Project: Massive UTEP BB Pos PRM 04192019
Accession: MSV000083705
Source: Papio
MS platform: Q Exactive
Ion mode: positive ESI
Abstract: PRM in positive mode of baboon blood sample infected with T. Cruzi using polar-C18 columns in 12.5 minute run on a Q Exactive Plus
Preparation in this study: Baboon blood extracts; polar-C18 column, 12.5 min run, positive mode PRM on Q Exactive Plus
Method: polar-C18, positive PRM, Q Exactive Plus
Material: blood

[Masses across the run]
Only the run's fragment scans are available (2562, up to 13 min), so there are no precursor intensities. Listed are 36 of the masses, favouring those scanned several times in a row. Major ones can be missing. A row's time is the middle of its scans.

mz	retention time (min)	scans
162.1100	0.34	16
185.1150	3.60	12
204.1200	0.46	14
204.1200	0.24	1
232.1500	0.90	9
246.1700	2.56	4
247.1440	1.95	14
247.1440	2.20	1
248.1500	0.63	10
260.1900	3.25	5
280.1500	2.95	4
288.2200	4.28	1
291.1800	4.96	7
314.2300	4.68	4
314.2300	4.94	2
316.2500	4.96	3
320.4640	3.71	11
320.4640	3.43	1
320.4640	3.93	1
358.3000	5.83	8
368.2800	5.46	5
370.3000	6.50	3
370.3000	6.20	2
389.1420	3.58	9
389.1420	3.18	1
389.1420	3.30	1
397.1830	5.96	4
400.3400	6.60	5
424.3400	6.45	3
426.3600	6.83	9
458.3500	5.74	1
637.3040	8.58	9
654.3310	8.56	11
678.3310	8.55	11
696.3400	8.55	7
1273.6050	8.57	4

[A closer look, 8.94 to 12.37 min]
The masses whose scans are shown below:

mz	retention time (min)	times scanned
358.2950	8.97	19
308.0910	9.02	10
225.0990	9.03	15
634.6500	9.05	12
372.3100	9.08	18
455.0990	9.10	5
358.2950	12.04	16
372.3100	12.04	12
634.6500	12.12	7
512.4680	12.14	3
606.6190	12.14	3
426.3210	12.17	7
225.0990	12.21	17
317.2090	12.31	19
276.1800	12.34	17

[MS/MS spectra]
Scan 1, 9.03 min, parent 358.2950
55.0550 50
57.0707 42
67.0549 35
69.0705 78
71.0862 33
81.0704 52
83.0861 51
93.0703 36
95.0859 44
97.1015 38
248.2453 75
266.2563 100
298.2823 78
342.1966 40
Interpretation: Ion formula C20H40NO4+; adduct and structure open. This scan alone may not settle the call. (p = 0.94).
Peak formulas, by exact mass: 97.1015 C7H13+; 95.0859 C7H11+; 93.0703 C7H9+; 83.0861 C6H11+; 81.0704 C6H9+; 71.0862 C5H11+; 69.0705 C5H9+; 67.0549 C5H7+; 57.0707 C4H9+; 55.0550 C4H7+

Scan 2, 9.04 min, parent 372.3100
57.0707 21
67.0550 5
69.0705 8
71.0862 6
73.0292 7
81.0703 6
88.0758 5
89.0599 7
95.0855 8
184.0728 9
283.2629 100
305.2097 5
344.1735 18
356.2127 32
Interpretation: Best ion formula, uncertain: C21H42NO4+. (p = 0.72).
Peak formulas, by exact mass: 283.2629 C18H35O2+ loss of C3H7NO2; 95.0855 C7H11+; 88.0758 C4H10NO+; 81.0703 C6H9+; 73.0292 C3H5O2+; 71.0862 C5H11+; 69.0705 C5H9+; 67.0550 C5H7+; 57.0707 C4H9+

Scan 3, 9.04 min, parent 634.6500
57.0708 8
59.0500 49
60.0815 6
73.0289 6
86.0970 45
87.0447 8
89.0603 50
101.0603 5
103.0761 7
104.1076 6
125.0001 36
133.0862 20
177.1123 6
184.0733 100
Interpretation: Fragments with one fitting formula: 104.1076 C5H14NO+, 89.0603 C4H9O2+, 87.0447 C4H7O2+, 86.0970 C5H12N+, 73.0289 C3H5O2+, 60.0815 C3H10N+, 59.0500 C3H7O+, 57.0708 C4H9+.

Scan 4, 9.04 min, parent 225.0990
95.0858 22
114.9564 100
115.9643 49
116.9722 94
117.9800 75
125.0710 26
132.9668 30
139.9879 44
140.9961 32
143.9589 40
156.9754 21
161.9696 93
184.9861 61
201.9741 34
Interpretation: Likely inorganic or metal-containing ion. This scan alone may not settle the call. (p = 0.78)

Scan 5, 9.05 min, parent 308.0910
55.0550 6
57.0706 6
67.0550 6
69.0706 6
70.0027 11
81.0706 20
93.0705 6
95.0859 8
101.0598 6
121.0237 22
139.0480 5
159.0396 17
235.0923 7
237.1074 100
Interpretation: Best ion formula, uncertain: C18H14NO4+. This scan alone may not settle the call. Some main peaks are unassigned, so the spectrum may be mixed.

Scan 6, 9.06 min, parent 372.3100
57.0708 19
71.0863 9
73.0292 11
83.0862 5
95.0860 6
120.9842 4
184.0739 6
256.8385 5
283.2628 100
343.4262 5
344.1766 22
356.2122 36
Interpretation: Best ion formula, uncertain: C21H42NO4+. This scan alone may not settle the call. (p = 0.70).
Peak formulas, by exact mass: 283.2628 C18H35O2+ loss of C3H7NO2; 95.0860 C7H11+; 83.0862 C6H11+; 73.0292 C3H5O2+; 71.0863 C5H11+; 57.0708 C4H9+

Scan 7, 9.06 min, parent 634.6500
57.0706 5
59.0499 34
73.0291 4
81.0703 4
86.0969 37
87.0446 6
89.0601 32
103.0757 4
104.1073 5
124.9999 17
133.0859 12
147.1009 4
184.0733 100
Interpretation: Fragments with one fitting formula: 89.0601 C4H9O2+, 87.0446 C4H7O2+, 86.0969 C5H12N+, 59.0499 C3H7O+, 57.0706 C4H9+.

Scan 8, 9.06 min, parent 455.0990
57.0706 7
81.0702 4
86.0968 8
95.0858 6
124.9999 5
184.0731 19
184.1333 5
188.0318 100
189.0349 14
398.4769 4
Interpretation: Fragments with one fitting formula: 95.0858 C7H11+, 86.0968 C5H12N+, 57.0706 C4H9+.

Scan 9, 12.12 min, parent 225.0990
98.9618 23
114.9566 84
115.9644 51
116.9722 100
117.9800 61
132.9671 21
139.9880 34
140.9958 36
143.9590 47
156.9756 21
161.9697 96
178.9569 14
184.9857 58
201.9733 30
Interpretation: Likely inorganic or metal-containing ion. (p = 0.80)

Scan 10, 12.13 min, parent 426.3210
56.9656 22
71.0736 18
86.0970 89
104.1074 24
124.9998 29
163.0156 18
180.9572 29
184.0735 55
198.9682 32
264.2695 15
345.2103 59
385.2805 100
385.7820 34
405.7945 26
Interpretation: Mass differences fit C6H10O5 to 264.2695. Fragments with one fitting formula: 104.1074 C5H14NO+, 86.0970 C5H12N+.

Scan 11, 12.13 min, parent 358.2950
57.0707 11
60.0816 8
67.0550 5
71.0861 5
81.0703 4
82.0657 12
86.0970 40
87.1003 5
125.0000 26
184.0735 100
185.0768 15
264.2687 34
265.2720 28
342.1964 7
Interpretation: Fragments with one fitting formula: 86.0970 C5H12N+, 82.0657 C5H8N+, 67.0550 C5H7+, 60.0816 C3H10N+, 57.0707 C4H9+.

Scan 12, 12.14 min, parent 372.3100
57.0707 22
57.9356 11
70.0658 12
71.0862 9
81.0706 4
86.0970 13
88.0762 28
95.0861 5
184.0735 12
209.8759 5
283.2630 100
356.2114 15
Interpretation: Best ion formula, uncertain: C21H42NO4+. (p = 0.72).
Peak formulas, by exact mass: 283.2630 C18H35O2+ loss of C3H7NO2; 95.0861 C7H11+; 88.0762 C4H10NO+; 86.0970 C5H12N+; 81.0706 C6H9+; 71.0862 C5H11+; 70.0658 C4H8N+; 57.0707 C4H9+

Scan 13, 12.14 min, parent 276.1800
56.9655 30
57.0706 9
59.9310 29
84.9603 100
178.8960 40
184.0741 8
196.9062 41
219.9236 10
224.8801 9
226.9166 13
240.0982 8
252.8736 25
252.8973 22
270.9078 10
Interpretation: Likely inorganic or metal-containing ion. (p = 0.80)

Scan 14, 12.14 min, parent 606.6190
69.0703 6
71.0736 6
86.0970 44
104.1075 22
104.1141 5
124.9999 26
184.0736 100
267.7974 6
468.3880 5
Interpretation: Fragments with one fitting formula: 104.1075 C5H14NO+, 86.0970 C5H12N+, 69.0703 C5H9+.

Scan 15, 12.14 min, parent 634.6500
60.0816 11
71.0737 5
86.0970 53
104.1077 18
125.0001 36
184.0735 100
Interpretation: Likely inorganic or metal-containing ion. This scan alone may not settle the call. (p = 0.78)

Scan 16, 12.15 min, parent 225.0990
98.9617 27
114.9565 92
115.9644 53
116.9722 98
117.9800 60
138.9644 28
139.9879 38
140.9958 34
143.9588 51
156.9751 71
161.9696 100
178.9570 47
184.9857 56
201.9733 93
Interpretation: Likely inorganic or metal-containing ion. (p = 0.80)

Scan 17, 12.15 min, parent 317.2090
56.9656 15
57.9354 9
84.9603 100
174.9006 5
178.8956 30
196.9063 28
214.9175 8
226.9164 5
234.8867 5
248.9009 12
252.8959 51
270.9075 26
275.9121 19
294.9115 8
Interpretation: Best ion formula, uncertain: C20H29O3+. This spectrum alone may not be enough to confirm it. Some main peaks are unassigned, so the spectrum may be mixed.

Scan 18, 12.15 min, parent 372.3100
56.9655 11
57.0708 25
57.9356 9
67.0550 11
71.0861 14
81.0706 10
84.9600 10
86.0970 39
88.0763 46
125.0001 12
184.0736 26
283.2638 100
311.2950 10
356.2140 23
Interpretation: Best ion formula, uncertain: C21H42NO4+. This scan alone may not settle the call. (p = 0.70).
Peak formulas, by exact mass: 311.2950 C20H39O2+ loss of CH3NO2; 283.2638 C18H35O2+ loss of C3H7NO2; 88.0763 C4H10NO+; 86.0970 C5H12N+; 81.0706 C6H9+; 71.0861 C5H11+; 67.0550 C5H7+; 57.0708 C4H9+

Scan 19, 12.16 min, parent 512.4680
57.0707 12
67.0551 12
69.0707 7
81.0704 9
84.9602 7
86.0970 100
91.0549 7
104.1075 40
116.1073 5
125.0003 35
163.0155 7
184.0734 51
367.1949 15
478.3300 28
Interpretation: Fragments with one fitting formula: 104.1075 C5H14NO+, 91.0549 C7H7+, 86.0970 C5H12N+, 81.0704 C6H9+, 69.0707 C5H9+, 67.0551 C5H7+, 57.0707 C4H9+.

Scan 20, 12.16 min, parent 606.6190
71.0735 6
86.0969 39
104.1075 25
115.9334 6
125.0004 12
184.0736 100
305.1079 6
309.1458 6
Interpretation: Fragments with one fitting formula: 104.1075 C5H14NO+, 86.0969 C5H12N+.

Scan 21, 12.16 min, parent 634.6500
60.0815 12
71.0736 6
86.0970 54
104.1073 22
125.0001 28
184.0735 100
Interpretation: Likely inorganic or metal-containing ion. This scan alone may not settle the call. (p = 0.78)

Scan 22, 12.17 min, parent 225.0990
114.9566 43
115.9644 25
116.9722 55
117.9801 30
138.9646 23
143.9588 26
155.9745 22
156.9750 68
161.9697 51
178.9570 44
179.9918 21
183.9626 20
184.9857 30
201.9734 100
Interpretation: Likely inorganic or metal-containing ion. (p = 0.80)

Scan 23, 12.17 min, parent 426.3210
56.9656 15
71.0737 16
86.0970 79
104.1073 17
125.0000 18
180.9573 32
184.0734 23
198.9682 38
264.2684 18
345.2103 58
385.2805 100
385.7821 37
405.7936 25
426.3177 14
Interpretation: Mass differences fit C6H10O5 to 264.2684. Fragments with one fitting formula: 104.1073 C5H14NO+, 86.0970 C5H12N+.

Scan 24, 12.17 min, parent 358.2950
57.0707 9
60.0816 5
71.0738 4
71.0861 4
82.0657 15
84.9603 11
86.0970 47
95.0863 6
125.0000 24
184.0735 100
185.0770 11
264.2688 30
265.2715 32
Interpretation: Fragments with one fitting formula: 95.0863 C7H11+, 86.0970 C5H12N+, 82.0657 C5H8N+, 57.0707 C4H9+.

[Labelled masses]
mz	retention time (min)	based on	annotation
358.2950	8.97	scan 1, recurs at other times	probably C20H40NO4+ (perhaps background, or a peak's tail)
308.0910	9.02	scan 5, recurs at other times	tentatively C18H14NO4+ (the spectrum may be mixed) (perhaps background, or a peak's tail)
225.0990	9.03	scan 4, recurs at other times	probably an inorganic or metal-containing ion (perhaps background, or a peak's tail)
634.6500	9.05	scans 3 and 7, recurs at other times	unknown (perhaps background, or a peak's tail)
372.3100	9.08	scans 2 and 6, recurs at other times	tentatively C21H42NO4+ (perhaps background, or a peak's tail)
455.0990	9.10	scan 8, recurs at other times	unknown (perhaps background, or a peak's tail)
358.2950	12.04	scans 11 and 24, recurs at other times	unknown (perhaps background, or a peak's tail)
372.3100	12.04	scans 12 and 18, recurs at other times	tentatively C21H42NO4+ (perhaps background, or a peak's tail)
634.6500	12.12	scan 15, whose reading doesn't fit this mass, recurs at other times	unknown (perhaps background, or a peak's tail)
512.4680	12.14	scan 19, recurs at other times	unknown (perhaps background, or a peak's tail)
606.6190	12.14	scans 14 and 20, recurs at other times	unknown (perhaps background, or a peak's tail)
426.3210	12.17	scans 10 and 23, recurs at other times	unknown (perhaps background, or a peak's tail)
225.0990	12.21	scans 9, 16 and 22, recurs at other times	probably an inorganic or metal-containing ion (perhaps background, or a peak's tail)
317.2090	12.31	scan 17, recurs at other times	tentatively C20H29O3+ (the spectrum may be mixed) (perhaps background, or a peak's tail)
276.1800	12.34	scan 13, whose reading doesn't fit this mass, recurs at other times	unknown (perhaps background, or a peak's tail)